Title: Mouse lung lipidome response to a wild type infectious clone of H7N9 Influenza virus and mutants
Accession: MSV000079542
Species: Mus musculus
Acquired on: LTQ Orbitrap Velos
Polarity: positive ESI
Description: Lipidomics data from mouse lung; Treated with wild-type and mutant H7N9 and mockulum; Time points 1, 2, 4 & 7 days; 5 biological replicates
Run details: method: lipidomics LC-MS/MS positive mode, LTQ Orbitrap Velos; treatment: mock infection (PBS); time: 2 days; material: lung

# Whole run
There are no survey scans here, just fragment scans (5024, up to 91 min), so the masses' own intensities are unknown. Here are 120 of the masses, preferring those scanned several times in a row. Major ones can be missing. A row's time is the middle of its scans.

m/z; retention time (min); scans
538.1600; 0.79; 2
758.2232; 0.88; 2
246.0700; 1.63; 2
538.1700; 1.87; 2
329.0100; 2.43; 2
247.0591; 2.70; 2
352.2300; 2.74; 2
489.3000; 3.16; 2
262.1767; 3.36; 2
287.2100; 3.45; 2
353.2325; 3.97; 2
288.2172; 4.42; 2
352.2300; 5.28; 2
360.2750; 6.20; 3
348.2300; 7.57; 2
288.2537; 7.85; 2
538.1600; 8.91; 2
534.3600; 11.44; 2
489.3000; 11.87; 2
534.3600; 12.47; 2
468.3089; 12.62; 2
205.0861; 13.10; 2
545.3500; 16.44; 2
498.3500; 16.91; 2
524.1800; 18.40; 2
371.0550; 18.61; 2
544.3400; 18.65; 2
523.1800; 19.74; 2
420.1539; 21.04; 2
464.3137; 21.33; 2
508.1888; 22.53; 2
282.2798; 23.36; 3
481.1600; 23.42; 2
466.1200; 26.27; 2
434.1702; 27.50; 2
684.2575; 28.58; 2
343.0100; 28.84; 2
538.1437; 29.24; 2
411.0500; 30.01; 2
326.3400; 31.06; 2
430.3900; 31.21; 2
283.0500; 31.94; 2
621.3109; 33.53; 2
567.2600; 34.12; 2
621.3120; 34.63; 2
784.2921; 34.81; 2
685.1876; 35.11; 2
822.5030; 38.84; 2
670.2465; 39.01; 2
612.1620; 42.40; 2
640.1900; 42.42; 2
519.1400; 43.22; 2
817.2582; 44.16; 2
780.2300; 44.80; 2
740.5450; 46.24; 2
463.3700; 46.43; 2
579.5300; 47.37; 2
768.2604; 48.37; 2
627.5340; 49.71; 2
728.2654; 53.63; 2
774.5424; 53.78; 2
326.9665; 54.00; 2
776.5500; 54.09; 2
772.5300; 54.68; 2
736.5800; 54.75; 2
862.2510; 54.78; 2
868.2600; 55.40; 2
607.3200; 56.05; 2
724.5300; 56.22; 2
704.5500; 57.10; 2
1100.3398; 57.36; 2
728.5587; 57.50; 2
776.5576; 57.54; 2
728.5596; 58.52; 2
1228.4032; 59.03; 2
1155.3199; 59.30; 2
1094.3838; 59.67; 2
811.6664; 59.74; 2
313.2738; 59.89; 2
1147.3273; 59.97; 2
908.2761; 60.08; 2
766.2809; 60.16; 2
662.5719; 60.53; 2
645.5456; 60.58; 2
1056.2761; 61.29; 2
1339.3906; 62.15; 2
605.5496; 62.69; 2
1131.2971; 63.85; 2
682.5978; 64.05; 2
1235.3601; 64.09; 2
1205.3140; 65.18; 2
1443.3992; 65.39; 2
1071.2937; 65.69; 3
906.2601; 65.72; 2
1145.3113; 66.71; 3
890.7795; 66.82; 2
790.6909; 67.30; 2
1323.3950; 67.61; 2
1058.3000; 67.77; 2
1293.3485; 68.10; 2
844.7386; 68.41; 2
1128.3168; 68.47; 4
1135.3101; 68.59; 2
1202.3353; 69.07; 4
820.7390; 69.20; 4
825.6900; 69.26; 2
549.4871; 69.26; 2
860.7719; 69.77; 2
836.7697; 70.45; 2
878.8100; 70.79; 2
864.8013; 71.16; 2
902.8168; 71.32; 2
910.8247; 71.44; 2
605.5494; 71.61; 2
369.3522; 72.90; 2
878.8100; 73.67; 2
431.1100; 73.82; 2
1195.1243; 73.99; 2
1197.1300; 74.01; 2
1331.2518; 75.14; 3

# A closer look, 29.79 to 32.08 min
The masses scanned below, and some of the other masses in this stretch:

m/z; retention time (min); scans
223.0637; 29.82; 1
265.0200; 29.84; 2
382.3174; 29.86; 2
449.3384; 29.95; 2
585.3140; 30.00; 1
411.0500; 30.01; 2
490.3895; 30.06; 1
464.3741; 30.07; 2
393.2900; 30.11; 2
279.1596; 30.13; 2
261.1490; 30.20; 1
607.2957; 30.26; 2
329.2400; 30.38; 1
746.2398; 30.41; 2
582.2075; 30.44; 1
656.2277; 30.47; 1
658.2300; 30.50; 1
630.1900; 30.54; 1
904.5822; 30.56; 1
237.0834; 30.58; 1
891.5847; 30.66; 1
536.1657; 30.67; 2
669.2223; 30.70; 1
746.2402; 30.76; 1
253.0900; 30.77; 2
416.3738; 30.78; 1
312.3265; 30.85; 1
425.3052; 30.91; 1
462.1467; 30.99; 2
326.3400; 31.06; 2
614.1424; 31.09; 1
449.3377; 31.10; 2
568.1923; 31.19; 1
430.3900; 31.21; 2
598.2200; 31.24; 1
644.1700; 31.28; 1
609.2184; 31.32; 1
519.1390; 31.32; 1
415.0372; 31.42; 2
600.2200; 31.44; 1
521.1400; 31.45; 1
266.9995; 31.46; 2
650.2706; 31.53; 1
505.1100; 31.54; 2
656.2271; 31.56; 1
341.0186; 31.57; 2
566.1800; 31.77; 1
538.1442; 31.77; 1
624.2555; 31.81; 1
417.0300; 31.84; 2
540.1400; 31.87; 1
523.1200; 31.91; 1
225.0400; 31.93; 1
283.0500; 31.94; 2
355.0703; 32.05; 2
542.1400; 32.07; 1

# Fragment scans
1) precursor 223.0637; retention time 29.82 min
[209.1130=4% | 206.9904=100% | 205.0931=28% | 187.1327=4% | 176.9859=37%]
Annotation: Likely siloxane background ion. This scan alone may not settle the call. Confidence 0.93.

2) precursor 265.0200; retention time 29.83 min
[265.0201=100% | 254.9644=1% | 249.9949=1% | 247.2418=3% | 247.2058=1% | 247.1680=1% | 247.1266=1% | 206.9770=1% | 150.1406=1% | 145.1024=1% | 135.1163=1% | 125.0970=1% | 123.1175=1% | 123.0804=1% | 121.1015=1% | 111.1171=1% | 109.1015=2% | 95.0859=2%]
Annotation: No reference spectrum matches. Formula: undetermined.

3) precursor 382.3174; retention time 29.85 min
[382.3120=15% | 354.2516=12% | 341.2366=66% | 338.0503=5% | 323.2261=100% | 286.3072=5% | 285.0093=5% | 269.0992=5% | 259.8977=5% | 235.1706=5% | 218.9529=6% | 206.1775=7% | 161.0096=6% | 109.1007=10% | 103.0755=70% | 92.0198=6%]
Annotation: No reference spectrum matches. Formula: undetermined. By mass alone: 109.1007 C8H13+, 103.0755 C5H11O2+.

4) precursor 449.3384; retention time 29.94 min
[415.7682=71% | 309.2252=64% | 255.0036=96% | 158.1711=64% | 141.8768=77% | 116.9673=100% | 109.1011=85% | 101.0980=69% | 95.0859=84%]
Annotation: Best ion formula, uncertain: C26H45N2O4+. This scan alone may not settle the call.

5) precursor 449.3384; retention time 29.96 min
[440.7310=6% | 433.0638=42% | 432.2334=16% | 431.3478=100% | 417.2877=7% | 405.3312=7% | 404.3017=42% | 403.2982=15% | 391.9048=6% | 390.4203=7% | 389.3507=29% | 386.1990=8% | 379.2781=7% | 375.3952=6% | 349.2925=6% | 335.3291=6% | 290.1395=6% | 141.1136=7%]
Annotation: Best ion formula, uncertain: C26H45N2O4+. This scan alone may not settle the call. Some main peaks are unassigned, so the spectrum may be mixed.

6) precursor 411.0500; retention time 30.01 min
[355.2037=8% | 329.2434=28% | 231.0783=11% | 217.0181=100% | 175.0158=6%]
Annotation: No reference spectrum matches. Formula: undetermined.

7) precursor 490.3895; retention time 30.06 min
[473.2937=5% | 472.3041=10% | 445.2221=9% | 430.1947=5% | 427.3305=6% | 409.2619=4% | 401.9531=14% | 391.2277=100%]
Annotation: Best ion formula, uncertain: C30H52NO4+. This scan alone may not settle the call. Some main peaks are unassigned, so the spectrum may be mixed.

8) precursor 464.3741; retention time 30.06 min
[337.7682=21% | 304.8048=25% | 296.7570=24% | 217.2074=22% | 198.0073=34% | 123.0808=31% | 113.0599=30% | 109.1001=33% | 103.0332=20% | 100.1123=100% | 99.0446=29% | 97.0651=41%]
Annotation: Fragments: 100.1123 C6H14N+, 97.0651 C6H9O+. Best ion formula, uncertain: C28H50NO4+. Confidence 0.77.

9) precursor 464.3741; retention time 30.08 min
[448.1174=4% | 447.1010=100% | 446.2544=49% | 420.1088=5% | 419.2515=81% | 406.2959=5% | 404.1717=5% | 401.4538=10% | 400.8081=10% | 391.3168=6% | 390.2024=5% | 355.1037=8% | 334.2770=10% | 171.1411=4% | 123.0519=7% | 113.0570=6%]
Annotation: Best ion formula, uncertain: C28H50NO4+. This scan alone may not settle the call. Some main peaks are unassigned, so the spectrum may be mixed.

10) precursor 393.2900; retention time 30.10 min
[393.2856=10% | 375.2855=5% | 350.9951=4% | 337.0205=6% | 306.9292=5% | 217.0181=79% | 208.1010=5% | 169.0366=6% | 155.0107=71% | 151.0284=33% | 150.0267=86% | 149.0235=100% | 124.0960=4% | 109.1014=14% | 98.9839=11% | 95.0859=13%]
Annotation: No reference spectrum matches. Formula: undetermined. By mass alone: 109.1014 C8H13+, 95.0859 C7H11+.

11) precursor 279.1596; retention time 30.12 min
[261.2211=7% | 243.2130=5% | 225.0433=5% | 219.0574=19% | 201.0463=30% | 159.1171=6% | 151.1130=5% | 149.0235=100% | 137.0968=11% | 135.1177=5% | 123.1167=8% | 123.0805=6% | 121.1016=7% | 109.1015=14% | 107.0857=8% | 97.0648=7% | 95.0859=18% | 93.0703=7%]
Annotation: Peaks explained: 149.0235 C8H5O3+, 109.1015 C8H13+, 95.0859 C7H11+. C16H23O4+; most likely C16H22O4 as [M+H]+. No structure assigned. Confidence 0.98. Class: Benzene and substituted derivatives.

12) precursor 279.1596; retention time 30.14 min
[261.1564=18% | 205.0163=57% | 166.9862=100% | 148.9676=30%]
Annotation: Ion formula C16H23O4+; adduct and structure open. This scan alone may not settle the call. Some main peaks are unassigned, so the spectrum may be mixed.

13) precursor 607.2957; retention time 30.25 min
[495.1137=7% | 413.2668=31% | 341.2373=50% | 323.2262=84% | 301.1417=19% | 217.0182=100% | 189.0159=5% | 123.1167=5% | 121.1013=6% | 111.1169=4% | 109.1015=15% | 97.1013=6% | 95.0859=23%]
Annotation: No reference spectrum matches. Formula: undetermined. By mass alone: 121.1013 C9H13+, 109.1015 C8H13+, 97.1013 C7H13+, 95.0859 C7H11+.

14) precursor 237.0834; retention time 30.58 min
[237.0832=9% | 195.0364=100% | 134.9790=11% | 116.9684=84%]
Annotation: Likely inorganic or metal-containing ion. Confidence 0.93.

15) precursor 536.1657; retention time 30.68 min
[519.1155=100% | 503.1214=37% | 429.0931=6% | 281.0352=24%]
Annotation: Likely siloxane background ion. This scan alone may not settle the call. Confidence 0.93.

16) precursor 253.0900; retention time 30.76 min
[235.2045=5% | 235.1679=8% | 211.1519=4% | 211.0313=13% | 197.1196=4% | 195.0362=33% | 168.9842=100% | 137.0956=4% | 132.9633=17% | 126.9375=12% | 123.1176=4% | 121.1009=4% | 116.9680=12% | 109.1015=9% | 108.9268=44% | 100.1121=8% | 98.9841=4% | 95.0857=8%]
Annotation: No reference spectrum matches. Formula: undetermined. By mass alone: 109.1015 C8H13+, 95.0857 C7H11+.

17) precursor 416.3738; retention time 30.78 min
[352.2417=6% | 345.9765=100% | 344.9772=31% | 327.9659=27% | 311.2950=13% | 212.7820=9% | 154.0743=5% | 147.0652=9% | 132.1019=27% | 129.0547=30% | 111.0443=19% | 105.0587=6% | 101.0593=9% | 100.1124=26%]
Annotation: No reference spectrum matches. Formula: undetermined. By mass alone: 132.1019 C6H14NO2+, 129.0547 C6H9O3+, 111.0443 C6H7O2+, 100.1124 C6H14N+.

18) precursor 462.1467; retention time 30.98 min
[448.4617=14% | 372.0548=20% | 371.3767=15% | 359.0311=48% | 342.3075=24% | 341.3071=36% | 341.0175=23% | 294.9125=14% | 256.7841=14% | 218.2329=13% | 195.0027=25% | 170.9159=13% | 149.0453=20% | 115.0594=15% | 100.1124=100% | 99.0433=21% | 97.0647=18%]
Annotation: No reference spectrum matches. Formula: undetermined. By mass alone: 100.1124 C6H14N+, 97.0647 C6H9O+.

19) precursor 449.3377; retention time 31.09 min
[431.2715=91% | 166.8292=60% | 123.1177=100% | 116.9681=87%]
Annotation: Best ion formula, uncertain: C26H45N2O4+. This scan alone may not settle the call.

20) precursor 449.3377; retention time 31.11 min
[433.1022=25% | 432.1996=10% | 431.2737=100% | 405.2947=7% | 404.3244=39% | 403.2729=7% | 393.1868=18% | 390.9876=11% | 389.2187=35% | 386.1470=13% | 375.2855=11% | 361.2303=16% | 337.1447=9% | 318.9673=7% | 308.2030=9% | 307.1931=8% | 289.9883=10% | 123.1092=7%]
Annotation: Best ion formula, uncertain: C26H45N2O4+. This scan alone may not settle the call. Some main peaks are unassigned, so the spectrum may be mixed.

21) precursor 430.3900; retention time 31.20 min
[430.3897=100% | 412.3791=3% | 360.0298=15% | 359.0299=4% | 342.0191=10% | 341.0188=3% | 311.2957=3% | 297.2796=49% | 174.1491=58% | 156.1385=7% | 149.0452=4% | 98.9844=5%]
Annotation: C25H52NO4+; most likely C25H51NO4 as [M+H]+. No structure assigned. Confidence 0.95.
Ranked candidates for C25H51NO4 [M+H]+:
- CCCCCCCCCCCCCCCC(=O)OC(C)CN(CC(C)O)CC(C)O (in silico) 17%
- something else 83%

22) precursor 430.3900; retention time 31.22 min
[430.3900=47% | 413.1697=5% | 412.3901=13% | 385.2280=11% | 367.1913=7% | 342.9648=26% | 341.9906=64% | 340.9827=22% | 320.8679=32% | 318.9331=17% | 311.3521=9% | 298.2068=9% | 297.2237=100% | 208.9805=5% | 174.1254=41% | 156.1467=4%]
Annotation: Ion formula C25H52NO4+; adduct and structure open. This scan alone may not settle the call. Some main peaks are unassigned, so the spectrum may be mixed.

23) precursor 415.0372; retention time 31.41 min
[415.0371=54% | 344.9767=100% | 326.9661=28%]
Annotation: Likely inorganic or metal-containing ion. Confidence 0.80.

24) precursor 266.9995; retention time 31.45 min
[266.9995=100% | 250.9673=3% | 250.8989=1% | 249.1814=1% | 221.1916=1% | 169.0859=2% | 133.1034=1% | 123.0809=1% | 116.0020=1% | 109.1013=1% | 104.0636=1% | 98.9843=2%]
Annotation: Likely inorganic or metal-containing ion. This scan alone may not settle the call. Confidence 0.78.

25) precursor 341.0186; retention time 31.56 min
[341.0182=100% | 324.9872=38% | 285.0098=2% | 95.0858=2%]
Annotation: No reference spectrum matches. Formula candidates: C10H15O9P2+, score 0.45. By mass alone: 95.0858 C7H11+.

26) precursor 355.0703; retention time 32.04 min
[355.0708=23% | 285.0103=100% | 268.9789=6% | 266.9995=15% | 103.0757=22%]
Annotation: Likely siloxane background ion. Confidence 0.95.

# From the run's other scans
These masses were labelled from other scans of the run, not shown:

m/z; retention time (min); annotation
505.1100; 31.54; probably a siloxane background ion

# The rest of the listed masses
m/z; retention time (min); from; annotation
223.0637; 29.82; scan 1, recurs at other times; probably a siloxane background ion (perhaps background, or a peak's tail)
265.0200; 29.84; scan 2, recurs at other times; unknown (perhaps background, or a peak's tail)
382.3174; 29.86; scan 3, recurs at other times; unknown (perhaps background, or a peak's tail)
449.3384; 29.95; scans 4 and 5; tentatively C26H45N2O4+
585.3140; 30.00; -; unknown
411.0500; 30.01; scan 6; unknown
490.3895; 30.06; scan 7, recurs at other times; tentatively C30H52NO4+ (the spectrum may be mixed) (perhaps background, or a peak's tail)
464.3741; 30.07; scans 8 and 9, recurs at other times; tentatively C28H50NO4+ (perhaps background, or a peak's tail)
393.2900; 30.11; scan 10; unknown
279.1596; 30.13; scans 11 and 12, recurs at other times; probably C16H22O4 [M+H]+ (perhaps background, or a peak's tail)
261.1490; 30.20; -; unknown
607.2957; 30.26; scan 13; unknown
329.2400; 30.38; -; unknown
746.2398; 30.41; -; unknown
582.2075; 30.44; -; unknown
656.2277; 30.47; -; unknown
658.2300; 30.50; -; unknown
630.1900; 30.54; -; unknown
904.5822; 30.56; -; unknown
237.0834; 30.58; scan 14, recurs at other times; probably an inorganic or metal-containing ion (perhaps background, or a peak's tail)
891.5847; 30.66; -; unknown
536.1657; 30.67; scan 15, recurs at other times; probably a siloxane background ion (perhaps background, or a peak's tail)
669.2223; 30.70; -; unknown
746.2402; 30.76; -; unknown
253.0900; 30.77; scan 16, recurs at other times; unknown (perhaps background, or a peak's tail)
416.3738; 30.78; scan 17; unknown
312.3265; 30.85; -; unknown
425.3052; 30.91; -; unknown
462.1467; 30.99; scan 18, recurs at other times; unknown (perhaps background, or a peak's tail)
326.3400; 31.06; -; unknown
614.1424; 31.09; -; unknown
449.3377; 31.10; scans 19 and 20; tentatively C26H45N2O4+
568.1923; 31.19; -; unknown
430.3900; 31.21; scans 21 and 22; probably C25H51NO4 [M+H]+
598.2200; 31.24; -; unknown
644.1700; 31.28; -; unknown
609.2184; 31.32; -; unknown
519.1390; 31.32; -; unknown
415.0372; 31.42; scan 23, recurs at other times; probably an inorganic or metal-containing ion (perhaps background, or a peak's tail)
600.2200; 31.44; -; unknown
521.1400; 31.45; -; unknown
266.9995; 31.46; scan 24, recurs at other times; probably an inorganic or metal-containing ion (perhaps background, or a peak's tail)
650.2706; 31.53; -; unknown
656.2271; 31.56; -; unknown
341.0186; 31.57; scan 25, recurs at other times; unknown (perhaps background, or a peak's tail)
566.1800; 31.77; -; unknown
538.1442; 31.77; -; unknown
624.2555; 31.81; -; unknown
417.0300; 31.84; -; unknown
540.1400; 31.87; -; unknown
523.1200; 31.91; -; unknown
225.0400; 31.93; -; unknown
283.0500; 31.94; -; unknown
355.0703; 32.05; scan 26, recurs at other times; probably a siloxane background ion (perhaps background, or a peak's tail)
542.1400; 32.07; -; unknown